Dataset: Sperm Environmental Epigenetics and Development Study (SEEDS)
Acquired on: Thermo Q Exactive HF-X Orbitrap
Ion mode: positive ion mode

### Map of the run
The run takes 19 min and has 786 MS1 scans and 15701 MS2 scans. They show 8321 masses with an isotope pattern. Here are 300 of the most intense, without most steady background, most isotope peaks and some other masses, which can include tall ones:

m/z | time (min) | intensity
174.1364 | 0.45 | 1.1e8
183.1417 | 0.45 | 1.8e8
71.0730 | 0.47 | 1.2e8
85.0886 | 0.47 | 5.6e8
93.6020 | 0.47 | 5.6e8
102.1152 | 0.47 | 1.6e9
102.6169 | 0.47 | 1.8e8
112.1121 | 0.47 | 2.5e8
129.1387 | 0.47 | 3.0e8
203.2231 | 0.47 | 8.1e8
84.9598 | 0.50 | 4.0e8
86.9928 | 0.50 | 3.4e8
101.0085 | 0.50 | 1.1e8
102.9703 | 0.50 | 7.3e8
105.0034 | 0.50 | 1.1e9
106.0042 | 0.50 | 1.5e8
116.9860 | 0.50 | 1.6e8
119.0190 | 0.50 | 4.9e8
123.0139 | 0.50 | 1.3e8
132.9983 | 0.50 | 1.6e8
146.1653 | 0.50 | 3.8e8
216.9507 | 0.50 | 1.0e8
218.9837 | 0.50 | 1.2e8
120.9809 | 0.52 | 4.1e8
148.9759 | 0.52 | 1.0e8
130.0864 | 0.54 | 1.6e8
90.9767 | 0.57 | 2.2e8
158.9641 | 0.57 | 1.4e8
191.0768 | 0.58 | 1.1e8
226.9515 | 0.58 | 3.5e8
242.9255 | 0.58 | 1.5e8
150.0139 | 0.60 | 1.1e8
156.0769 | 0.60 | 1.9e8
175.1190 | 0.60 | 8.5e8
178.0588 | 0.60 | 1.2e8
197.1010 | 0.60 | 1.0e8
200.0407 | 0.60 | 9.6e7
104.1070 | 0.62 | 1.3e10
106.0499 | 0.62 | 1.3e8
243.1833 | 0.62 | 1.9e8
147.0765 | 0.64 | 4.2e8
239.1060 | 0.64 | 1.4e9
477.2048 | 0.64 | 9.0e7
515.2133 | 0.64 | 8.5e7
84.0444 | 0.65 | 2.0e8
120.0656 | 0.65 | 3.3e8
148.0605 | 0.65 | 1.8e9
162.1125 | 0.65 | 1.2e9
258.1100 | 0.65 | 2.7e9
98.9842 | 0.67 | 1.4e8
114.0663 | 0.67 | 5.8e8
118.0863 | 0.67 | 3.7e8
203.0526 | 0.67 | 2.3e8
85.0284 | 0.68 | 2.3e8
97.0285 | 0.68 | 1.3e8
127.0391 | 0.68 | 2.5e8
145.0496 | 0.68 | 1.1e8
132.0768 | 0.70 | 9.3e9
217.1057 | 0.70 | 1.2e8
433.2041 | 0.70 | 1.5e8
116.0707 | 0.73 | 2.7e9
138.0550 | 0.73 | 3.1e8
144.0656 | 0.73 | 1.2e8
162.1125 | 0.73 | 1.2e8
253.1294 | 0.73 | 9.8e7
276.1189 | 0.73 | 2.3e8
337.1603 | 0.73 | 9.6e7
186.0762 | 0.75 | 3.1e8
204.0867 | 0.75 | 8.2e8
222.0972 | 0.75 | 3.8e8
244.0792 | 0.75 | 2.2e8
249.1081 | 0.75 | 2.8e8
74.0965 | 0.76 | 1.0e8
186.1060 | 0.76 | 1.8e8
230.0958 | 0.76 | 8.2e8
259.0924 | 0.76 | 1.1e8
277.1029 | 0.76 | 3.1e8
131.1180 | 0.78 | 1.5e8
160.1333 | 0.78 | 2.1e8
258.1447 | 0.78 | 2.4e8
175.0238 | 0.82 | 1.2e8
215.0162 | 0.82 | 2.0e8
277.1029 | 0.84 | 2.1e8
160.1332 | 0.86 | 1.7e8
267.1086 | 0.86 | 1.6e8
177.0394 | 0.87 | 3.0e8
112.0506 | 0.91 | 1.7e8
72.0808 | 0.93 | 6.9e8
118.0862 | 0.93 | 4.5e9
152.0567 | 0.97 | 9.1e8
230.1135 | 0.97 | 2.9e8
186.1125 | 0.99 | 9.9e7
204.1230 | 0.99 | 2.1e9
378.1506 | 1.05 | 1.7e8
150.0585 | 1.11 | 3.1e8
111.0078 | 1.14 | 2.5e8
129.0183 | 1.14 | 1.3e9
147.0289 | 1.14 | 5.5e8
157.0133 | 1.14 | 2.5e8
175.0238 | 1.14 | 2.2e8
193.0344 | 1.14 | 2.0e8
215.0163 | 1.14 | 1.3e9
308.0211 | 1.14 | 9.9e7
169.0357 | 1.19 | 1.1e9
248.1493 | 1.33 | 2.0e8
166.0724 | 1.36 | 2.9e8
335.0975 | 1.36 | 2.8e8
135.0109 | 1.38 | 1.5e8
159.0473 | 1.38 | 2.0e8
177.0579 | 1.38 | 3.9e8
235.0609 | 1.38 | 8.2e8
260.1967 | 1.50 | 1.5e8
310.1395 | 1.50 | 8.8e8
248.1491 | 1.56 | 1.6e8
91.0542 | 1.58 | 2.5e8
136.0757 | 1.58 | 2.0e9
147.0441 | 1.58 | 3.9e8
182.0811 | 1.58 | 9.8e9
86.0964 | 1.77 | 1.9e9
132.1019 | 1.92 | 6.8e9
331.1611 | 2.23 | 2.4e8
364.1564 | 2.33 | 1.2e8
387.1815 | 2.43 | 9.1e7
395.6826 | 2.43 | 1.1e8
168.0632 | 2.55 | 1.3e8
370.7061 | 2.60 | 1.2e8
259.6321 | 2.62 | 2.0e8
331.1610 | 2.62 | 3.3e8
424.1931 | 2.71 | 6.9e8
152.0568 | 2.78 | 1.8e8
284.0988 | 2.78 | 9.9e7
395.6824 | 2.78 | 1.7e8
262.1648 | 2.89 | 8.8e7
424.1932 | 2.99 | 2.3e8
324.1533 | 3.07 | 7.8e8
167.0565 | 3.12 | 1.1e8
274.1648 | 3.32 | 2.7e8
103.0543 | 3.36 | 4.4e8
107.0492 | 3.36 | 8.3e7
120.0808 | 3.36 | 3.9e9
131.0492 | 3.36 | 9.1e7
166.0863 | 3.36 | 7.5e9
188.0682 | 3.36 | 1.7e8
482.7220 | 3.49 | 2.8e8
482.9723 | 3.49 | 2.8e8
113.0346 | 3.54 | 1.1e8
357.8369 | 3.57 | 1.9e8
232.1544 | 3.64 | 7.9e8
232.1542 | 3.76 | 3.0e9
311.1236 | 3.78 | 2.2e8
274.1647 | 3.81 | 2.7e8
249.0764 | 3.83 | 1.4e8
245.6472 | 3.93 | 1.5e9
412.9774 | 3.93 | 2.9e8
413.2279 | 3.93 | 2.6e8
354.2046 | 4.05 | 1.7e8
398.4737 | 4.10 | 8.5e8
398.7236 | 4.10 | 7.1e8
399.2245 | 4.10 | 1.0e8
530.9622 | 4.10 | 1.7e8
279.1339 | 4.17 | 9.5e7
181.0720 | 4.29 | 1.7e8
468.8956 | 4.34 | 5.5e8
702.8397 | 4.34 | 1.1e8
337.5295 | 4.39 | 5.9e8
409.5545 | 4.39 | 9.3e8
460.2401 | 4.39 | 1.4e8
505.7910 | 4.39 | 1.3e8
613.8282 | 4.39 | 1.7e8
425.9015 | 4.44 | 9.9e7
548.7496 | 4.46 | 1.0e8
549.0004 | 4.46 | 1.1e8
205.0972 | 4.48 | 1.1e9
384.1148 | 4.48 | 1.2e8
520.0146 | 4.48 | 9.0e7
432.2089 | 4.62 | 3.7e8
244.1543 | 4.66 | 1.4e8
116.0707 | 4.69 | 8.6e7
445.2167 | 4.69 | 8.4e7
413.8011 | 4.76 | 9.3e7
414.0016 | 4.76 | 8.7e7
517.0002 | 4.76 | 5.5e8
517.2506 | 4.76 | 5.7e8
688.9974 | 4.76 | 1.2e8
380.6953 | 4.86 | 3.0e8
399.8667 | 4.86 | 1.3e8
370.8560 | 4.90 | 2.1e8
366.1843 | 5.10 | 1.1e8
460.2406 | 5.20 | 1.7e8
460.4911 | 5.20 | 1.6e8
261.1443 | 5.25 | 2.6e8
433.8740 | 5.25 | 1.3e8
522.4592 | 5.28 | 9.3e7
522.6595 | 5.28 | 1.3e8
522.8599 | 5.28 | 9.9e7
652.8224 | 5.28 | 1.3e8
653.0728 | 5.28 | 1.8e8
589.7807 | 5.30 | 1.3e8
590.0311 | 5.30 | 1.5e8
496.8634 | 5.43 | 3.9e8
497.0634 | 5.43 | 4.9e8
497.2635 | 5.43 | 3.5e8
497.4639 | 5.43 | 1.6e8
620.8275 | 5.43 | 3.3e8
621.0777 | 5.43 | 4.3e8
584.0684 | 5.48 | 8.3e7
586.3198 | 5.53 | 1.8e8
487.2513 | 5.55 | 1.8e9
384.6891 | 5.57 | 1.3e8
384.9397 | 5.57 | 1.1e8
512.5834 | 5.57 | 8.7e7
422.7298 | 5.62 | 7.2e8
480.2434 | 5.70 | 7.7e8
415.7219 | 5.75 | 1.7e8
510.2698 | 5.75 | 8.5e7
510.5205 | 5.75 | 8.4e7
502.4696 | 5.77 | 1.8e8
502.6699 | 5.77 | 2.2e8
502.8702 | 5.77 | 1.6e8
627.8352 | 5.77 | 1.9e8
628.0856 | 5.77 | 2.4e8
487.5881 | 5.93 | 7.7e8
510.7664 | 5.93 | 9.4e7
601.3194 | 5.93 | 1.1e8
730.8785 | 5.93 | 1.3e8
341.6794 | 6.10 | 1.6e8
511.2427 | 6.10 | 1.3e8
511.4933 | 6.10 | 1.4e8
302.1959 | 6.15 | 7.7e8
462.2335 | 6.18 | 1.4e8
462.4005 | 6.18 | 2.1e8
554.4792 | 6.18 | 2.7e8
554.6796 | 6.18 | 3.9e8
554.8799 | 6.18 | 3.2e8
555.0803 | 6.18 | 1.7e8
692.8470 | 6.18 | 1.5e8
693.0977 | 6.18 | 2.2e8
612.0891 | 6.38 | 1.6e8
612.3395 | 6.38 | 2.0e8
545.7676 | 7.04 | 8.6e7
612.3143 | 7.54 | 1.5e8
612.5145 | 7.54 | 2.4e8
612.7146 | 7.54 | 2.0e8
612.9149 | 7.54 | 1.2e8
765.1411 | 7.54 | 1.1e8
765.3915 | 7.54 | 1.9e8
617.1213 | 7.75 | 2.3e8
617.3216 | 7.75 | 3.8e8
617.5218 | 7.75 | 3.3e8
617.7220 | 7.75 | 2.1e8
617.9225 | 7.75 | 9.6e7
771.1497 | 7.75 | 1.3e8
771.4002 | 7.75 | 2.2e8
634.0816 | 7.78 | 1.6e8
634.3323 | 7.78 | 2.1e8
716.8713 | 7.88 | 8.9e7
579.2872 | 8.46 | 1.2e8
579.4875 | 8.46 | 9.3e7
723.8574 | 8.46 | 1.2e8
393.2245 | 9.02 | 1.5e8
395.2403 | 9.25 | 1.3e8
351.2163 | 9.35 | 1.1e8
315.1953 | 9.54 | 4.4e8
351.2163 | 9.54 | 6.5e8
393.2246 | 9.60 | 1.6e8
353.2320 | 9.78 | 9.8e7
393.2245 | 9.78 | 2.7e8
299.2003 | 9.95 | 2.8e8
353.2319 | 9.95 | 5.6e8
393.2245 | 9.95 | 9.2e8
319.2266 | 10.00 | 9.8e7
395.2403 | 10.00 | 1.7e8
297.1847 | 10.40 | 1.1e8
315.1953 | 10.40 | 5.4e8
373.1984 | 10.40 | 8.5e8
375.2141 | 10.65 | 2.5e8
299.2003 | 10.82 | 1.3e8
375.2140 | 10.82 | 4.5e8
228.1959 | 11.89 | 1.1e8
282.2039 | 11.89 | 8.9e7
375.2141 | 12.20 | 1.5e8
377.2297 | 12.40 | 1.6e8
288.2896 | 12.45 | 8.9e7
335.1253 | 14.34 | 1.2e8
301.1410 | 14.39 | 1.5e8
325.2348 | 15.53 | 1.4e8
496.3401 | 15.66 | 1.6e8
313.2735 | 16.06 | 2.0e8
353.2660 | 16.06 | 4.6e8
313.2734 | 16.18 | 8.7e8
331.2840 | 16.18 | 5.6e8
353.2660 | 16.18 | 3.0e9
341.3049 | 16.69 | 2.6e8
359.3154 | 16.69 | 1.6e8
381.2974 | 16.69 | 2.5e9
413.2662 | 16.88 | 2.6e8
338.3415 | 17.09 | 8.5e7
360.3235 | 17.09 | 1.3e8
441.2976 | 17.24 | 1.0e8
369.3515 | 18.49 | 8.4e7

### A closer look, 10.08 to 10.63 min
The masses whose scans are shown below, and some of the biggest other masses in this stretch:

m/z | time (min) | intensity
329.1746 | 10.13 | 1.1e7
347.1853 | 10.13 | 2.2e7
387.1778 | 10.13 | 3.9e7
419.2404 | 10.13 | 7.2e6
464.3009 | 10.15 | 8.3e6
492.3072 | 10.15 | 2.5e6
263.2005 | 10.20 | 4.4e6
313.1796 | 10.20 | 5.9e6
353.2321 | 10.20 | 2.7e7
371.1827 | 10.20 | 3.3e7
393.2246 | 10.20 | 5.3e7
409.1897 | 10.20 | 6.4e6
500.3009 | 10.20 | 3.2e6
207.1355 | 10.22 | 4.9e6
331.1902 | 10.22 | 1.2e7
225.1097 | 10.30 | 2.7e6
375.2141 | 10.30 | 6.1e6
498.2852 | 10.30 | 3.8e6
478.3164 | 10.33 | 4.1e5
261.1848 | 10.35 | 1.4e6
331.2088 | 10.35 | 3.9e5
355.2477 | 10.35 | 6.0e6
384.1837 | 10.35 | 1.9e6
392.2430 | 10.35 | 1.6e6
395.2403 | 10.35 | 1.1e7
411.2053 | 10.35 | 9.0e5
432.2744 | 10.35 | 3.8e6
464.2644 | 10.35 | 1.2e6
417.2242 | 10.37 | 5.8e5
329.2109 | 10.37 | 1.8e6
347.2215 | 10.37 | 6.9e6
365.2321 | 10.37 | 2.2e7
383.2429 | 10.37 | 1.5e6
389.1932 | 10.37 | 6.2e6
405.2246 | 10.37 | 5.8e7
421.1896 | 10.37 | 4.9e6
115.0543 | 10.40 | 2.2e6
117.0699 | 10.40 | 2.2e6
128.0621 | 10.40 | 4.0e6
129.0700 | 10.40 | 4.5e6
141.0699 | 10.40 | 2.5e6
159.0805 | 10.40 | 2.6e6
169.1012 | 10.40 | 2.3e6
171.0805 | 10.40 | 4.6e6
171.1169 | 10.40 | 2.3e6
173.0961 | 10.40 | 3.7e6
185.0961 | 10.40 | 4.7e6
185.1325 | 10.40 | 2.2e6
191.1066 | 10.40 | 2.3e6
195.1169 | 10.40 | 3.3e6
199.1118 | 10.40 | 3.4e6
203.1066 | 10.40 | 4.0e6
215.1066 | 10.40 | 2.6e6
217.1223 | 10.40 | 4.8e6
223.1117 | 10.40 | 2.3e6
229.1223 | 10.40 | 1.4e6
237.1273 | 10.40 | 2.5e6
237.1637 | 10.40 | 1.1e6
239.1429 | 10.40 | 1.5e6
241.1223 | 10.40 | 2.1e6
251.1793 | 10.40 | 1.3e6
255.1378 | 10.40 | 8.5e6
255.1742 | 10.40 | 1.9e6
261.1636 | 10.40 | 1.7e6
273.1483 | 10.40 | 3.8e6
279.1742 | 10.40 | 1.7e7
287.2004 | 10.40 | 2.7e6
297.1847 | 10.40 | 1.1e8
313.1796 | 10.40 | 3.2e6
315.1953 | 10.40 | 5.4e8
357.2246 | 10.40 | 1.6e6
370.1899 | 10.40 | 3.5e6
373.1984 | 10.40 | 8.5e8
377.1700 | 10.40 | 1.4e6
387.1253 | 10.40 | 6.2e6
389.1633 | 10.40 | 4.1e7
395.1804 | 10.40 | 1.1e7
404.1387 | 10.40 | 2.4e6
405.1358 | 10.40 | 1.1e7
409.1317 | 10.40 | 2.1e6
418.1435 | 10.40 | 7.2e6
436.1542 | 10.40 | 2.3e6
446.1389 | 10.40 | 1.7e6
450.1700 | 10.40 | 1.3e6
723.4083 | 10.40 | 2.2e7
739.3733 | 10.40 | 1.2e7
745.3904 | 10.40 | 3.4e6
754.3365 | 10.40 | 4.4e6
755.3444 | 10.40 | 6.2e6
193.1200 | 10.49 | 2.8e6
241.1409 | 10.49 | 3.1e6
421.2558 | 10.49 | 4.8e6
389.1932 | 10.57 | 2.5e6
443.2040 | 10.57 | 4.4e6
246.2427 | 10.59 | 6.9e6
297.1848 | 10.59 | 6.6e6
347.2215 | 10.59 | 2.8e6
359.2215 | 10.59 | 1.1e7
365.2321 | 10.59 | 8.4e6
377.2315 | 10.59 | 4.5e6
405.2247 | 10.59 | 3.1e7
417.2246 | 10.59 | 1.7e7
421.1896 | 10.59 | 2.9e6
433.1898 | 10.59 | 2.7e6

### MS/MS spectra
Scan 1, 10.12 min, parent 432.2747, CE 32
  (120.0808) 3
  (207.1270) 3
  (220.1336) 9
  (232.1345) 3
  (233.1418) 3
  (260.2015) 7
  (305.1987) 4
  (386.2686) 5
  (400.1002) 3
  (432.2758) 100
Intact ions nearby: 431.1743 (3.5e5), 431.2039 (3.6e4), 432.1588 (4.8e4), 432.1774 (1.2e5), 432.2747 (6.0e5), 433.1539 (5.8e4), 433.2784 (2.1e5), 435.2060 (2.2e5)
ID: Best ion formula, uncertain: C25H38NO5+.
Annotated peaks: m/z 432.2758 C25H38NO5+ precursor | m/z 386.2686 C24H36NO3+ loss of CH2O2 | m/z 305.1987 C18H27NO3+• | m/z 260.2015 C17H26NO+ | m/z 233.1418 C14H19NO2+• | m/z 220.1336 C13H18NO2+ | m/z 120.0808 C8H10N+

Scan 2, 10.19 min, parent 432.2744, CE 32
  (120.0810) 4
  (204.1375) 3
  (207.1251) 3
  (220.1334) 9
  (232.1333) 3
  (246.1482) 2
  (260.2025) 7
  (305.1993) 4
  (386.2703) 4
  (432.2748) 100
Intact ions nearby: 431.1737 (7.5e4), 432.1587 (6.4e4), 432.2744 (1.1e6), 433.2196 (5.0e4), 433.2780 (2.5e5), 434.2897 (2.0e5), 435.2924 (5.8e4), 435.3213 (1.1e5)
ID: Best ion formula, uncertain: C25H38NO5+.
Annotated peaks: m/z 432.2748 C25H38NO5+ precursor | m/z 386.2703 C24H36NO3+ loss of CH2O2 | m/z 305.1993 C18H27NO3+• | m/z 246.1482 C15H20NO2+ | m/z 232.1333 C14H18NO2+ | m/z 220.1334 C13H18NO2+ | m/z 207.1251 C12H17NO2+• | m/z 204.1375 C13H18NO+ | m/z 120.0810 C8H10N+

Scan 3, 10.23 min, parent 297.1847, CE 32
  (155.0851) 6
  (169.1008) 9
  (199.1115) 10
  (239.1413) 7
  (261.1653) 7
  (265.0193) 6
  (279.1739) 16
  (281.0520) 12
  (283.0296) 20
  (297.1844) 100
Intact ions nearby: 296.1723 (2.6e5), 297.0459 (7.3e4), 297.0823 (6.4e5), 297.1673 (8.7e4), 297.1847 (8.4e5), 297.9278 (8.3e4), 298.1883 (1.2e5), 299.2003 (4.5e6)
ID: Ion formula C20H25O2+; adduct and structure open. The spectrum may be mixed.
Annotated peaks: m/z 297.1844 C20H25O2+ precursor | m/z 279.1739 C20H23O+ loss of H2O | m/z 199.1115 C14H15O+ loss of C6H10O | m/z 169.1008 C13H13+ | m/z 155.0851 C12H11+

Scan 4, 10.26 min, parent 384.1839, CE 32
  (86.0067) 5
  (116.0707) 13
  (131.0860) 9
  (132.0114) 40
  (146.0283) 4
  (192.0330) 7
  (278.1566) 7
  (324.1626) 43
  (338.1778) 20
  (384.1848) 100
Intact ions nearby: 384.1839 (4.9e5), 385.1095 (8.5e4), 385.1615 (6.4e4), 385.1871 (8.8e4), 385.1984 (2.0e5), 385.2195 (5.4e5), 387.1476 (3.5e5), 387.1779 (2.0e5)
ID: Best ion formula, uncertain: C19H30NO5S+.
Annotated peaks: m/z 384.1848 C19H30NO5S+ precursor | m/z 338.1778 C18H28NO3S+ loss of CH2O2 | m/z 324.1626 C17H26NO3S+ loss of C2H4O2 | m/z 278.1566 C16H24NOS+ | m/z 192.0330 C6H10NO4S+ | m/z 132.0114 C4H6NO2S+ | m/z 131.0860 C10H11+ | m/z 116.0707 C5H10NO2+ | m/z 86.0067 C3H4NS+

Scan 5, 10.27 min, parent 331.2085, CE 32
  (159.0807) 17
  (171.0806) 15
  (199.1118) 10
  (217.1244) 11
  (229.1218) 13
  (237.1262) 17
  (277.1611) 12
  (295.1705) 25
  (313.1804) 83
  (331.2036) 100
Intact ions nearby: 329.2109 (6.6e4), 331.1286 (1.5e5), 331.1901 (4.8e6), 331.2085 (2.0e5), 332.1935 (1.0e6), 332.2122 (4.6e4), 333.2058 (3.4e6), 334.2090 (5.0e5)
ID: Probably not a sample metabolite as such: calcium adduct ion, CaC15H35N2OS+. The spectrum may be mixed.

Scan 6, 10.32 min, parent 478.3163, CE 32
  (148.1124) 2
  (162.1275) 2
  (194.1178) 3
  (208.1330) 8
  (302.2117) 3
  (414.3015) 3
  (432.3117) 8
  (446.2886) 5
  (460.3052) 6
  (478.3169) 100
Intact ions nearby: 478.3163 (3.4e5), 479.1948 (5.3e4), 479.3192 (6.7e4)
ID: Best ion formula, uncertain: C27H44NO6+.
Annotated peaks: m/z 478.3169 C27H44NO6+ precursor | m/z 460.3052 C27H42NO5+ loss of H2O | m/z 432.3117 C26H42NO4+ loss of CH2O2 | m/z 414.3015 C26H40NO3+ loss of CH2O2 + H2O | m/z 302.2117 C19H28NO2+ | m/z 208.1330 C12H18NO2+ | m/z 194.1178 C11H16NO2+ | m/z 162.1275 C11H16N+ | m/z 148.1124 C10H14N+

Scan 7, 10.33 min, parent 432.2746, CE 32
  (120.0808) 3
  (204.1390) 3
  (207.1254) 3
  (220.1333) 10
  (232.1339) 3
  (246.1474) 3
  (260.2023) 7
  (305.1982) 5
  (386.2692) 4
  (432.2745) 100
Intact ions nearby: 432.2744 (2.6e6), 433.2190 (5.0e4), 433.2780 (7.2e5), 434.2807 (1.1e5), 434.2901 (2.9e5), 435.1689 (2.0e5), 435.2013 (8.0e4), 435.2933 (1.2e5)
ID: Best ion formula, uncertain: C25H38NO5+.
Annotated peaks: m/z 432.2745 C25H38NO5+ precursor | m/z 386.2692 C24H36NO3+ loss of CH2O2 | m/z 305.1982 C18H27NO3+• | m/z 232.1339 C14H18NO2+ | m/z 220.1333 C13H18NO2+ | m/z 207.1254 C12H17NO2+• | m/z 204.1390 C13H18NO+ | m/z 120.0808 C8H10N+

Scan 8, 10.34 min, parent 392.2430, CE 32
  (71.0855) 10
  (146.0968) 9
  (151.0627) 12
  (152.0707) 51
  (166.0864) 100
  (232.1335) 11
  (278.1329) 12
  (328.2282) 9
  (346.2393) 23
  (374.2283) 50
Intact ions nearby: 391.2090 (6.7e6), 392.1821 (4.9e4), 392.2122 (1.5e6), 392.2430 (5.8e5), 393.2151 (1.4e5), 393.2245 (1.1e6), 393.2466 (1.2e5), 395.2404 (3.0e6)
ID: Likely formula C22H33NO5 ([M+H]+, ion C22H34NO5+). The spectrum may be mixed.
Annotated peaks: m/z 346.2393 C21H32NO3+ loss of CH2O2 | m/z 328.2282 C21H30NO2+ loss of CH2O2 + H2O | m/z 232.1335 C14H18NO2+ | m/z 166.0864 C9H12NO2+ | m/z 152.0707 C8H10NO2+ | m/z 151.0627 C8H9NO2+• | m/z 146.0968 C10H12N+ | m/z 71.0855 C5H11+

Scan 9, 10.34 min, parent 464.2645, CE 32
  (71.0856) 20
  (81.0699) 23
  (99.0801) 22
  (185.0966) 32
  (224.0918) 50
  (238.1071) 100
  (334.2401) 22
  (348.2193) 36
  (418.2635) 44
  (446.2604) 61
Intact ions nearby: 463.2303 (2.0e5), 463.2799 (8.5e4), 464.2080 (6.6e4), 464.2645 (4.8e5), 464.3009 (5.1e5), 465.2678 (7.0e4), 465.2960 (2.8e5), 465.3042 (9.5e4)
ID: Small ions: 81.0699 C6H9+, 71.0856 C5H11+. Formula: undetermined. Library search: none. The spectrum may be mixed.

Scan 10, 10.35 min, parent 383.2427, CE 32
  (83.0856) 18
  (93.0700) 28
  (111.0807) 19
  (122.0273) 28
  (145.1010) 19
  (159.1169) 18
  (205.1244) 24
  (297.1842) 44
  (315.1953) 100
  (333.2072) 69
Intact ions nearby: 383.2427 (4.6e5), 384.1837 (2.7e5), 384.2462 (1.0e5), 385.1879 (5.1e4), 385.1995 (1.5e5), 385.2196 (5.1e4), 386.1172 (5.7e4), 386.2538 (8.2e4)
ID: Best ion formula, uncertain: C21H35O6+.
Annotated peaks: m/z 333.2072 C20H29O4+ | m/z 315.1953 C20H27O3+ | m/z 297.1842 C20H25O2+ | m/z 159.1169 C12H15+ | m/z 145.1010 C11H13+ | m/z 111.0807 C7H11O+ | m/z 93.0700 C7H9+ | m/z 83.0856 C6H11+

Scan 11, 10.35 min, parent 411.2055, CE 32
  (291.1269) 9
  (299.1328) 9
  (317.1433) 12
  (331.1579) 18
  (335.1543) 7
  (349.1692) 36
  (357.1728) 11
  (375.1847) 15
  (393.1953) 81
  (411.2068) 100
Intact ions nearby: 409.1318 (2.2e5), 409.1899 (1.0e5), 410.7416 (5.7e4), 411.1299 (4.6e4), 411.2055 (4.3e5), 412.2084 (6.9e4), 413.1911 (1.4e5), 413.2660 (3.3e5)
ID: Mass differences fit H2O to 393.1953, 2 H2O to 375.1847, 3 H2O to 357.1728. Formula: undetermined. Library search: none.

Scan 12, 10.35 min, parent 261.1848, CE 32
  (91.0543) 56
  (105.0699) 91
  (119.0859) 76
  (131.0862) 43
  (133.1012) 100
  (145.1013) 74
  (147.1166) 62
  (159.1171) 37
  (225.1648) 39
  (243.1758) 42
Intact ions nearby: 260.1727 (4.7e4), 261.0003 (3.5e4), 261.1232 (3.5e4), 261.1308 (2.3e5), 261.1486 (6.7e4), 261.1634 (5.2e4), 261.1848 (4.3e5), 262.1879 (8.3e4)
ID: Mass differences fit 2 H2O to 225.1648. Ranked ion formulas (unconfirmed): C17H25O2+, score 0.93. Under C17H25O2+: assigned ions: 225.1648 C17H21+, 159.1171 C12H15+, 147.1166 C11H15+, 145.1013 C11H13+, 133.1012 C10H13+, 131.0862 C10H11+, 119.0859 C9H11+, 105.0699 C8H9+, 91.0543 C7H7+. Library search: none.

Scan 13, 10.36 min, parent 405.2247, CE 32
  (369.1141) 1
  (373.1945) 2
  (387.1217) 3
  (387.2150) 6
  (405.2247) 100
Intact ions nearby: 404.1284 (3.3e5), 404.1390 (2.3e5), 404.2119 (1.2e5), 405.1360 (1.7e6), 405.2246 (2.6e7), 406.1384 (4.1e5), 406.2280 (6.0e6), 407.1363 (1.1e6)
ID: Elutes with scan 10, and the two masses fit one molecule, C21H34O6, as [M+H]+ there and [M+Na]+ here. The ion is then C21H34NaO6+.
Structure candidates for C21H34O6 [M+Na]+, most likely first: Eganoprost, COC(=O)CCCC=CCC1C(=O)CC(O)C1C=CC(O)CCCC(C)O: 0.08 | CCCCC(OC)C(O)C=CC1C(O)CC(=O)C1CC=CCCCC(=O)O: 0.05 | CCC(O)CCC(O)C=CC1C(O)CC(=O)C1CC=CCCCC(=O)OC: 0.04 | something else: 0.83
Annotated peaks: m/z 405.2247 C21H34NaO6+ precursor | m/z 387.2150 C21H32NaO5+ loss of H2O

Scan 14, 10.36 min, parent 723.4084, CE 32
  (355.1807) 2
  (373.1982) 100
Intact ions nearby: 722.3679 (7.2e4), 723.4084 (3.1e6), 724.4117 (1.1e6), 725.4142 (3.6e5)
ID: Best ion formula, uncertain: C40H60NaO10+.
Annotated peaks: m/z 373.1982 C20H30NaO5+

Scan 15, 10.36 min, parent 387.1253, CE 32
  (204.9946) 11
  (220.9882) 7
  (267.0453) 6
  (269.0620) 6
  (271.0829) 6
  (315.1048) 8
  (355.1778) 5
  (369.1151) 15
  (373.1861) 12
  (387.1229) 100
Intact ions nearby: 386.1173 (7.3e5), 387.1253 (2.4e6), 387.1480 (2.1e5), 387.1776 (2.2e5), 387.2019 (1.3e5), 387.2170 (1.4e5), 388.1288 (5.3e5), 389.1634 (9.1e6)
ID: Mass differences fit H2O to 369.1151. Formula: undetermined. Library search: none.

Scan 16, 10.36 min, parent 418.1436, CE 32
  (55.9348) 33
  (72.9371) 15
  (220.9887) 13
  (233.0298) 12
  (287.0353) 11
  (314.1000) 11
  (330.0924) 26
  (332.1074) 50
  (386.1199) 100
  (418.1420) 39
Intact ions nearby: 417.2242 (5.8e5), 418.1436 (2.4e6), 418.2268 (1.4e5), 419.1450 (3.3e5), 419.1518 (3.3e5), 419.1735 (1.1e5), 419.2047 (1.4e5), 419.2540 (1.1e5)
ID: Probably not a sample metabolite as such: iron adduct ion, FeC18H33NO4Cl+.

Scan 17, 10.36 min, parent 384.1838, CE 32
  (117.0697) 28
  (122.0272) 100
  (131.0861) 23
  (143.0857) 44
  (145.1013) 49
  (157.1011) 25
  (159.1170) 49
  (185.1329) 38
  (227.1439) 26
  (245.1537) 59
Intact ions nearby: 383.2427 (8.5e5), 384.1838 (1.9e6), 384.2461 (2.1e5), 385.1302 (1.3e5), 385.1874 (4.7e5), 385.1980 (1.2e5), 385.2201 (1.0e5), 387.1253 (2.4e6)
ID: Ranked ion formulas (unconfirmed): C19H30NO5S+, score 0.76. The first would be C19H29NO5S as [M+H]+. Under C19H30NO5S+: assigned ions: 245.1537 C16H21O2+, 227.1439 C16H19O+, 185.1329 C14H17+, 159.1170 C12H15+, 157.1011 C12H13+, 145.1013 C11H13+, 143.0857 C11H11+, 131.0861 C10H11+, 122.0272 C3H8NO2S+, 117.0697 C9H9+. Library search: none.

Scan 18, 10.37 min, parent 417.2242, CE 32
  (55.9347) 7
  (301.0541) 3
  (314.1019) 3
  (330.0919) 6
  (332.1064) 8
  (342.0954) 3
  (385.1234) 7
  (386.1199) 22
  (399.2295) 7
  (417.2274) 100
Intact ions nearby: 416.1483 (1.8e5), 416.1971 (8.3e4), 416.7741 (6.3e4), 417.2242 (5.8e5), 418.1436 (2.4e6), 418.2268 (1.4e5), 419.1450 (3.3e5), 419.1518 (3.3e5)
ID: Best ion formula, uncertain: C22H34NaO6+. This scan alone may not settle the call.

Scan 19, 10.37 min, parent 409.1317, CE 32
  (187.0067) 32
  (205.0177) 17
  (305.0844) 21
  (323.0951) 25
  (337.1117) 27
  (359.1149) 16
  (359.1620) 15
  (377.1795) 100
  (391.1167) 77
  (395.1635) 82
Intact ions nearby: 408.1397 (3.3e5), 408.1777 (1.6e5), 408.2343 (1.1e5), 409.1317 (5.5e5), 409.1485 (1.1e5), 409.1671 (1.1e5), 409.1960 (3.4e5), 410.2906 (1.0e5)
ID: Probably not a sample metabolite as such: calcium adduct ion, CaC14H29N2O7S+. The spectrum may be mixed.

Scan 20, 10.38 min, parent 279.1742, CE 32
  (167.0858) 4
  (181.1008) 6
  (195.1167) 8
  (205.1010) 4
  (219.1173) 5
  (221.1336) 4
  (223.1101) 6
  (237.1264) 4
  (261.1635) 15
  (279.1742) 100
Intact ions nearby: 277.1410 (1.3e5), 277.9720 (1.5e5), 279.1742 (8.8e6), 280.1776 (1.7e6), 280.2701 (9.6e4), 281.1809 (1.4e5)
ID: A weak lead: FA 20:8, C20H24O2, [M+H-H2O]+.
Annotated peaks: m/z 279.1742 C20H23O+ precursor | m/z 261.1635 C20H21+ loss of H2O | m/z 221.1336 C17H17+ loss of C3H6O | m/z 219.1173 C17H15+ loss of C3H8O | m/z 205.1010 C16H13+ loss of C4H10O | m/z 195.1167 C15H15+ loss of C5H8O | m/z 181.1008 C14H13+ loss of C6H10O | m/z 167.0858 C13H11+

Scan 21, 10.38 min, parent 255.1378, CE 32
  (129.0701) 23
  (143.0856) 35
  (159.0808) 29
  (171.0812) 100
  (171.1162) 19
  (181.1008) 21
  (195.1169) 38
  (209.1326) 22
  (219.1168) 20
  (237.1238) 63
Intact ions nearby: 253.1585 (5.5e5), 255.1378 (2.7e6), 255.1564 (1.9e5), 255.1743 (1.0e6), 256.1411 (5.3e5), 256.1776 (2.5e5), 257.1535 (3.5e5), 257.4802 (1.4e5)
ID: Mass differences fit 2 H2O to 219.1168, CH2O2 to 209.1326, C2H4O2 to 195.1169. Small ions: 143.0856 C11H11+, 129.0701 C10H9+. Formula: undetermined. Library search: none.

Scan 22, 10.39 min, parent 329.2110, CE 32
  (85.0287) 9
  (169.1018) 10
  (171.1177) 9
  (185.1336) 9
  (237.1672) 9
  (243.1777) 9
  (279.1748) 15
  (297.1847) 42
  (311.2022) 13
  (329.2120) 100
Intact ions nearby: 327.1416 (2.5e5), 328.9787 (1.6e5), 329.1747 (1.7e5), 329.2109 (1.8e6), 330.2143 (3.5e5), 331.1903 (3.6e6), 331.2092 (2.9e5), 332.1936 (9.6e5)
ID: Ion formula C21H29O3+; adduct and structure open.
Structure candidates for C21H32O5 [M+H-2H2O]+, most likely first: CCC=CCC(O)C=CC1C(O)CC(=O)C1CC=CCCCC(=O)OC: 0.14 | CCC=CC(O)CC=CC1C(O)CC(=O)C1CC=CCCCC(=O)OC: 0.07 | something else: 0.79
Annotated peaks: m/z 329.2120 C21H29O3+ precursor | m/z 297.1847 C20H25O2+ loss of CH4O | m/z 279.1748 C20H23O+ | m/z 185.1336 C14H17+ | m/z 171.1177 C13H15+ | m/z 169.1018 C13H13+ | m/z 85.0287 C4H5O2+

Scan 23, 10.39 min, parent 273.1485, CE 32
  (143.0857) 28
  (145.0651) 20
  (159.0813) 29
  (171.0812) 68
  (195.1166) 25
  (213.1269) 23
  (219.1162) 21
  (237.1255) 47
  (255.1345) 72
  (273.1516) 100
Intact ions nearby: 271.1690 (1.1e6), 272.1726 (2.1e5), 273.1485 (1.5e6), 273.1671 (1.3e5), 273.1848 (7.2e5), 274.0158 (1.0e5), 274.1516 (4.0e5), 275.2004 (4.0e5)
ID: Mass differences fit 3 H2O to 219.1162, C2H4O2 to 213.1269. Small ions: 143.0857 C11H11+. Formula: undetermined. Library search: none.

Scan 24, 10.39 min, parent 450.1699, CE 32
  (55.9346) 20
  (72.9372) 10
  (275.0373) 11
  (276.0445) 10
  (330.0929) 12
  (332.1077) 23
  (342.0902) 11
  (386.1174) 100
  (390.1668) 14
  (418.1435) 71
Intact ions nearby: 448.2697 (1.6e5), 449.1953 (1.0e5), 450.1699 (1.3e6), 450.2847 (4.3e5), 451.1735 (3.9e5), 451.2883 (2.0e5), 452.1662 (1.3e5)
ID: Mass differences fit CH4O to 418.1435. Ranked ion formulas (unconfirmed): C21H28N3O6S+, score 0.24. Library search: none.

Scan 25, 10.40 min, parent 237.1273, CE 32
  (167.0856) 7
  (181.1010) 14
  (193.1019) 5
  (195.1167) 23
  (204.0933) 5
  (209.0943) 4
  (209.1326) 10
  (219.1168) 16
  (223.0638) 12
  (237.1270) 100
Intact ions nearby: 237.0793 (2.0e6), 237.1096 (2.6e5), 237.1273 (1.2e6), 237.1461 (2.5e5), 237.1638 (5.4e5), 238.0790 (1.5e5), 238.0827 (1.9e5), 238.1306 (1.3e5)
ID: Ion formula C17H17O+; adduct and structure open.
Annotated peaks: m/z 237.1270 C17H17O+ precursor | m/z 219.1168 C17H15+ loss of H2O | m/z 209.1326 C16H17+ loss of CO | m/z 204.0933 C16H12+• | m/z 195.1167 C15H15+ loss of C2H2O | m/z 193.1019 C15H13+ loss of C2H4O | m/z 181.1010 C14H13+ loss of C3H4O | m/z 167.0856 C13H11+ loss of C4H6O

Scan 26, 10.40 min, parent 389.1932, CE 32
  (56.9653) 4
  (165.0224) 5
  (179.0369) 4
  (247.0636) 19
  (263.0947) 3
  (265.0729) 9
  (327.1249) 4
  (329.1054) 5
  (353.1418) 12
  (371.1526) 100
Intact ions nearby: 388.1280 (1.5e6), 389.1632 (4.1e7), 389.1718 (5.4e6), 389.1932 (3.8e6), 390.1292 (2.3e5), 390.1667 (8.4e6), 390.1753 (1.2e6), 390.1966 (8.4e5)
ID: Best ion formula, uncertain: C20H30NaO6+. Another ion of the same compound would help confirm this. The spectrum may be mixed.

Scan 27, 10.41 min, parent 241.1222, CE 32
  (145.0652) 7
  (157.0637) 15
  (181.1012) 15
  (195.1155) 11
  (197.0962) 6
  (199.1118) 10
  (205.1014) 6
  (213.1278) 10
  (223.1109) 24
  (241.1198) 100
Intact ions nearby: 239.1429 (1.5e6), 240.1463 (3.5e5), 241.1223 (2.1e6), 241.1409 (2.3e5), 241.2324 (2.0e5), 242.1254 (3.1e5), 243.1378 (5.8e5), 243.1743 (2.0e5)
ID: Mass differences fit H2O to 223.1109, CO to 213.1278, C2H2O to 199.1118, C2H4O2 to 181.1012. Formula: undetermined. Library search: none.

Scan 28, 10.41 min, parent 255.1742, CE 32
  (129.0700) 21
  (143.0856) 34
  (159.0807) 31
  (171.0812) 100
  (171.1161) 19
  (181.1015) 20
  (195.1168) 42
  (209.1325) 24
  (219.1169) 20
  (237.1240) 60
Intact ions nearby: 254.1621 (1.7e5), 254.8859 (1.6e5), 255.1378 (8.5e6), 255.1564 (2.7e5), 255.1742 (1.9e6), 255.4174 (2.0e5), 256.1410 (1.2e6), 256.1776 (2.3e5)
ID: Ion formula C18H23O+; adduct and structure open. Another ion of the same compound would help confirm this.
Annotated peaks: m/z 209.1325 C16H17+ loss of C2H6O | m/z 195.1168 C15H15+ loss of C3H8O | m/z 181.1015 C14H13+ loss of C4H10O | m/z 171.1161 C13H15+ loss of C5H8O | m/z 171.0812 C12H11O+ loss of C6H12 | m/z 159.0807 C11H11O+ loss of C7H12 | m/z 143.0856 C11H11+ | m/z 129.0700 C10H9+

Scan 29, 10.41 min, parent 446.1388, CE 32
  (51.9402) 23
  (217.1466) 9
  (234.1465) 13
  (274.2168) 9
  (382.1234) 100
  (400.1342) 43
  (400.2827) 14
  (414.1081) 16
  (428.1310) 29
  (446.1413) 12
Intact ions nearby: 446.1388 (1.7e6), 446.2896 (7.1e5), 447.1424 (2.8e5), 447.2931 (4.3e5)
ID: Mass differences fit CH2O2 to 400.1342, CH2O2 + H2O to 382.1234. Ranked ion formulas (unconfirmed): C19H29NO7PS+, score 0.23. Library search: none.

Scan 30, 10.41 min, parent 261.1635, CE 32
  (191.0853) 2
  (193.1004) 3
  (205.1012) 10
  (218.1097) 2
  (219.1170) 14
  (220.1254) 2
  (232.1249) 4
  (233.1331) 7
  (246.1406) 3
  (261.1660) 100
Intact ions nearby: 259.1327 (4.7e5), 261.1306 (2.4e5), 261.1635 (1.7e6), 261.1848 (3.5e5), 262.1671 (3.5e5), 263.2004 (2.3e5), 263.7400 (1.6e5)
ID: Elutes with scan 20, and the two masses fit one molecule, C20H24O2, as [M+H-H2O]+ there and [M+H-2H2O]+ here. Without that clue: Mass differences fit C2H4 to 233.1331, C3H6 to 219.1170, C4H8 to 205.1012, C5H8 to 193.1004. Ranked ion formulas (unconfirmed): C20H21+, score 0.89. Under C20H21+: assigned product ions: 233.1331 C18H17+, 219.1170 C17H15+, 205.1012 C16H13+, 193.1004 C15H13+, 191.0853 C15H11+. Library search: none.

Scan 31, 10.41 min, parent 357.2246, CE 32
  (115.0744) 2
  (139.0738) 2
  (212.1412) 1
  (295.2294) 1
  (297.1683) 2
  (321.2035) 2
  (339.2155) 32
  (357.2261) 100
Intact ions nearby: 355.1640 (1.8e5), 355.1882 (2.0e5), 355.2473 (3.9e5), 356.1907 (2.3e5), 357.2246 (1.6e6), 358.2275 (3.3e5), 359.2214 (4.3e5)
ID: Best ion formula, uncertain: C17H34NaO6+.
Annotated peaks: m/z 357.2261 C17H34NaO6+ precursor | m/z 339.2155 C17H32NaO5+ loss of H2O | m/z 297.1683 C14H26NaO5+ loss of C3H8O | m/z 139.0738 C6H12NaO2+

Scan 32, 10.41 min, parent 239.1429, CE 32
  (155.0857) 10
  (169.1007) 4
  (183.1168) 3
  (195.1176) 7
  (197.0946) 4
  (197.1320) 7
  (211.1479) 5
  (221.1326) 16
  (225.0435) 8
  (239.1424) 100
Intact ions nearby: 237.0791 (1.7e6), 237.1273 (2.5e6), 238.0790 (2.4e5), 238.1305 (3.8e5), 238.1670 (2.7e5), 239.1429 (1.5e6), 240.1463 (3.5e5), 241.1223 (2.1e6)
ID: Ion formula C17H19O+; adduct and structure open.
Annotated peaks: m/z 239.1424 C17H19O+ precursor | m/z 221.1326 C17H17+ loss of H2O | m/z 211.1479 C16H19+ loss of CO | m/z 197.1320 C15H17+ loss of C2H2O | m/z 195.1176 C15H15+ loss of C2H4O | m/z 183.1168 C14H15+ loss of C3H4O | m/z 169.1007 C13H13+ loss of C4H6O | m/z 155.0857 C12H11+ loss of C5H8O

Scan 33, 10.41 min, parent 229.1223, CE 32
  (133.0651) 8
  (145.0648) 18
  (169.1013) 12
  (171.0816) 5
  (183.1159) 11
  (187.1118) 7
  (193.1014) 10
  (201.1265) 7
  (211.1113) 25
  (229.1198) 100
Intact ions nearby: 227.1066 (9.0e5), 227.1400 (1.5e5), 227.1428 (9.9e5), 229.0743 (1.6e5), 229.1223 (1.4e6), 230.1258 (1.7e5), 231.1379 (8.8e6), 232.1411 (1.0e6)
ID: Mass differences fit H2O to 211.1113, 2 H2O to 193.1014, CH2O2 to 183.1159, C2H4O2 to 169.1013. Small ions: 169.1013 C13H13+. Formula: undetermined. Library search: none.

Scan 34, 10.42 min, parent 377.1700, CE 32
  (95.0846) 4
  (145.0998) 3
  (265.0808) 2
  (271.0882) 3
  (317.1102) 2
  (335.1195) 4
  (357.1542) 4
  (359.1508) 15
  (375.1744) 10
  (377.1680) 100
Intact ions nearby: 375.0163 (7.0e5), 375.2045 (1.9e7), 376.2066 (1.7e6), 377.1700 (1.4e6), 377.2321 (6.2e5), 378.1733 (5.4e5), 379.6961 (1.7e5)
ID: Formula: undetermined. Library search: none.

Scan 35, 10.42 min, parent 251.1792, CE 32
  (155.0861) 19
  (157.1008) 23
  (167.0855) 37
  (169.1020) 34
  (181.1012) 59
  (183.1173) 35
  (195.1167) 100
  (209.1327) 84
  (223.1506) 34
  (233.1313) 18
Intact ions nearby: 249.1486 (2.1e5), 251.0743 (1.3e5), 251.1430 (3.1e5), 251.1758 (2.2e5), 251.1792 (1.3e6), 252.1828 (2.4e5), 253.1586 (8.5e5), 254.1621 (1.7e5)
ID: Mass differences fit C3H6 to 209.1327, C4H8 to 195.1167, C5H8 to 183.1173. Ranked ion formulas (unconfirmed): C19H23+, score 0.87. Under C19H23+: fragments: 209.1327 C16H17+, 195.1167 C15H15+, 183.1173 C14H15+, 181.1012 C14H13+, 169.1020 C13H13+, 167.0855 C13H11+, 157.1008 C12H13+, 155.0861 C12H11+. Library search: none.

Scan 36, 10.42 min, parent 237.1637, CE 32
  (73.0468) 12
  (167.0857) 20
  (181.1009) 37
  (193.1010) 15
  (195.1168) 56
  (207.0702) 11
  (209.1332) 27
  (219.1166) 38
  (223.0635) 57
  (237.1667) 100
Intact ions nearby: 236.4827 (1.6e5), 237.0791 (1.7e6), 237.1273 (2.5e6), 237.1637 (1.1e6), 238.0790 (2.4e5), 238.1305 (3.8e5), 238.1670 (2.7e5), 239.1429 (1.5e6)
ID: Ion formula C18H21+; adduct and structure open. The spectrum may be mixed.
Annotated peaks: m/z 237.1667 C18H21+ precursor | m/z 209.1332 C16H17+ loss of C2H4 | m/z 195.1168 C15H15+ loss of C3H6 | m/z 193.1010 C15H13+ loss of C3H8 | m/z 181.1009 C14H13+ loss of C4H8 | m/z 167.0857 C13H11+ loss of C5H10

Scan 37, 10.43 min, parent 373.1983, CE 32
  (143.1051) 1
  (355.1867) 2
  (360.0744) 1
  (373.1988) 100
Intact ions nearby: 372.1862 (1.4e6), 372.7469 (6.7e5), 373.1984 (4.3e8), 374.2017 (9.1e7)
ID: Ion formula C20H30NaO5+; adduct and structure open.

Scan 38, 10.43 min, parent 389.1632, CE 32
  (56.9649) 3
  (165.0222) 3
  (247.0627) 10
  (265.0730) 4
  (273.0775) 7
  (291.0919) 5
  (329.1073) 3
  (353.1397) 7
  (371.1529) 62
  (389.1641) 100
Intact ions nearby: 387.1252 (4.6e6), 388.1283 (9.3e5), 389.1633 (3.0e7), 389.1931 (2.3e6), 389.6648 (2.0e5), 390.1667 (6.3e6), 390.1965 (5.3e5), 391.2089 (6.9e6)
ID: Likely metal adduct ion.

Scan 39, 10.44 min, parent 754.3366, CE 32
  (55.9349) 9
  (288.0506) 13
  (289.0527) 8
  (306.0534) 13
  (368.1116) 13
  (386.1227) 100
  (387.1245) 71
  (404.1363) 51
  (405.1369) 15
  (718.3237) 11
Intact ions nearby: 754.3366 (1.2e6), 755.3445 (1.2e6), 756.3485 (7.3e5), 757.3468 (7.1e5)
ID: Formula: undetermined. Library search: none.

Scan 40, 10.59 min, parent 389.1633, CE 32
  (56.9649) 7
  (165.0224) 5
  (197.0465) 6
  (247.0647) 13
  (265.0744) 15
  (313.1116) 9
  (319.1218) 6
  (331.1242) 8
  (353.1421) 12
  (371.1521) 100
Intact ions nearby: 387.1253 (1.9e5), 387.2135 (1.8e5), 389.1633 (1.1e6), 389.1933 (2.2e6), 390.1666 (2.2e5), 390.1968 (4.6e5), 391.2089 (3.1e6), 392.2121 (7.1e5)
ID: Likely metal adduct ion. The spectrum may be mixed.

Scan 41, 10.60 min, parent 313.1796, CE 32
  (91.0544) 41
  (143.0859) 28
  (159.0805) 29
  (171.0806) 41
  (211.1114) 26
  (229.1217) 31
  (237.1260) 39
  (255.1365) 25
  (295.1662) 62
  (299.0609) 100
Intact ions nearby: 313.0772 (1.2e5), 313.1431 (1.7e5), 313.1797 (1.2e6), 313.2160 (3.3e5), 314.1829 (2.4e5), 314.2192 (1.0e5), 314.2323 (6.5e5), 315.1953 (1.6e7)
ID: Small ions: 143.0859 C11H11+, 91.0544 C7H7+. Formula: undetermined. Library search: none.

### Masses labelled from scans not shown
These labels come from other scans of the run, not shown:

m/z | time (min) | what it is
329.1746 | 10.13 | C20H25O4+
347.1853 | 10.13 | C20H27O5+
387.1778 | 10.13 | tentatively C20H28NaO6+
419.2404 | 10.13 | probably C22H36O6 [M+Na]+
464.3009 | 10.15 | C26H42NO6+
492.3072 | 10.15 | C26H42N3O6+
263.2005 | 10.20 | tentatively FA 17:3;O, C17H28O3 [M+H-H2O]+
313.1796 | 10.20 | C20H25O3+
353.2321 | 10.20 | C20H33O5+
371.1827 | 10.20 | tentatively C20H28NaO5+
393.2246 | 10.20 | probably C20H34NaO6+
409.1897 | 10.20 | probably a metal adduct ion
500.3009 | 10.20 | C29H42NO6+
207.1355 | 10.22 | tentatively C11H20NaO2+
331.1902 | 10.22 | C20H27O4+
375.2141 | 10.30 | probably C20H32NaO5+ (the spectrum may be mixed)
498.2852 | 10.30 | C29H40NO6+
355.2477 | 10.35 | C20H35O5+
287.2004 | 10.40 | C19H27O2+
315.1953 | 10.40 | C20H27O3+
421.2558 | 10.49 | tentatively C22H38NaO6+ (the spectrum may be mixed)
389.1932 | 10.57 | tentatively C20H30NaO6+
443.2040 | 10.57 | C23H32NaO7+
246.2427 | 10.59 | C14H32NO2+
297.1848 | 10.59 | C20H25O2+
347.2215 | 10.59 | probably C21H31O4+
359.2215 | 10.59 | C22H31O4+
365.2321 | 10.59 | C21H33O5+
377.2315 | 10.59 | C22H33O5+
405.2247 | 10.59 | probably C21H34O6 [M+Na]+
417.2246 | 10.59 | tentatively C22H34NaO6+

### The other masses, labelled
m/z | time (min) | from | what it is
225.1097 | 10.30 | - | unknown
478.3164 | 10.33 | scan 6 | tentatively C27H44NO6+
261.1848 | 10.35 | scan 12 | unknown
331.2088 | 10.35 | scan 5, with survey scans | probably an isotope peak of 329.2109
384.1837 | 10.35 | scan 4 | tentatively C19H30NO5S+
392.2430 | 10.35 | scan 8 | probably C22H33NO5 [M+H]+ (the spectrum may be mixed)
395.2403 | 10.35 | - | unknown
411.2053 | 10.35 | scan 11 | unknown
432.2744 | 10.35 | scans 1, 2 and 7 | tentatively C25H38NO5+
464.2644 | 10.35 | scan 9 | unknown
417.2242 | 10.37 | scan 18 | tentatively C22H34NaO6+
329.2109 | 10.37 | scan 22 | C21H29O3+
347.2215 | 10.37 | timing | probably [M+H-2H2O]+ of the molecule that gives 383.2429 (tentatively C21H34O6)
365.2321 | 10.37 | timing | probably [M+H-H2O]+ of the molecule that gives 383.2429 (tentatively C21H34O6)
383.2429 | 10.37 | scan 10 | tentatively C21H35O6+, which with 405.2246, 365.2321 and 347.2215 fits [M+H]+ of C21H34O6
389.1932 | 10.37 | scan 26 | tentatively C20H30NaO6+ (the spectrum may be mixed)
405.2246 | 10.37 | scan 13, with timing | probably [M+Na]+ of the molecule that gives 383.2429 (tentatively C21H34O6)
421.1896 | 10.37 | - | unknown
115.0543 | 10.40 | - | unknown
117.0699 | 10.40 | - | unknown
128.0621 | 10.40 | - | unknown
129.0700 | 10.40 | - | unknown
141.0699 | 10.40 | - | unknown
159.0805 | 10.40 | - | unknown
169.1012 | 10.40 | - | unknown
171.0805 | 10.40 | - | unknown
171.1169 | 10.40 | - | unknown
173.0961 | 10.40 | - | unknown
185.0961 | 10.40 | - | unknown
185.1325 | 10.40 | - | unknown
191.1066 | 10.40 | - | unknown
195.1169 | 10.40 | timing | probably an in-source fragment of the molecule that gives 279.1742 (tentatively FA 20:8)
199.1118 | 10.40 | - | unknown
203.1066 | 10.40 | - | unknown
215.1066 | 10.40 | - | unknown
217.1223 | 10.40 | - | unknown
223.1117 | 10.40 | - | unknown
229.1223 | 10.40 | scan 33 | unknown
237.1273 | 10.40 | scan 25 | C17H17O+
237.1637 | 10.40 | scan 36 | C18H21+ (the spectrum may be mixed)
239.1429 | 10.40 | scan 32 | C17H19O+
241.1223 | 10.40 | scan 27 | unknown
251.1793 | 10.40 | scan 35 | unknown
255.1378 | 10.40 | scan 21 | unknown
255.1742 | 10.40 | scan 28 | probably C18H23O+
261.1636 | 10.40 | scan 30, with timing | probably [M+H-2H2O]+ of the molecule that gives 279.1742 (tentatively FA 20:8)
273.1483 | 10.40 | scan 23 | unknown
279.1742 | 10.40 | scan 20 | tentatively FA 20:8, C20H24O2 [M+H-H2O]+
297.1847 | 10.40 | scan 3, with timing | probably [M+H]+ of the molecule that gives 279.1742 (tentatively FA 20:8)
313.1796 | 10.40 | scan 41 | unknown
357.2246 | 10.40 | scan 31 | tentatively C17H34NaO6+
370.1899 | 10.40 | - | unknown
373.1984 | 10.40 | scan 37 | probably C20H30NaO5+, which with 395.1804 and 723.4083 fits [M+Na]+ of C20H30O5
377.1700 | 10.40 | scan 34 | unknown
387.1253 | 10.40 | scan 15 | unknown
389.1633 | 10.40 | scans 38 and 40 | probably a metal adduct ion
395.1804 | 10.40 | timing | probably [M+2Na-H]+ of the molecule that gives 373.1984 (C20H30O5)
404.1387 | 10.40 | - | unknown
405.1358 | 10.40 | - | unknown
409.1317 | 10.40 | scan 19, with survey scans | probably an isotope peak of 407.1361
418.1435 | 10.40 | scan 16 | probably an iron adduct ion
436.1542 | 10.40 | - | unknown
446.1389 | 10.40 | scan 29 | unknown
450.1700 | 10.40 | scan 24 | unknown
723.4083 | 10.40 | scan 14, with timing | probably [2M+Na]+ of the molecule that gives 373.1984 (C20H30O5)
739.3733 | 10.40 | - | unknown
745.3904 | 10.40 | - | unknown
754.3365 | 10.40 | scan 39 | unknown
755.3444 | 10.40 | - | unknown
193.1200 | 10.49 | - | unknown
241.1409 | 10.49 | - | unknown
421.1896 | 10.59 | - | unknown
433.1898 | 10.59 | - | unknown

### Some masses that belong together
- At 10.37 min, 4 masses probably come from one molecule, C21H34O6: 383.2429 [M+H]+, 405.2246 [M+Na]+, 365.2321 [M+H-H2O]+ and 347.2215 [M+H-2H2O]+.
- At 10.40 min, 4 masses probably come from one molecule, tentatively FA 20:8 (C20H24O2): 279.1742 [M+H-H2O]+, 297.1847 [M+H]+, 261.1636 [M+H-2H2O]+ and 195.1169 fragment.
- At 10.40 min, 3 masses probably come from one molecule, C20H30O5: 373.1984 [M+Na]+, 395.1804 [M+2Na-H]+ and 723.4083 [2M+Na]+.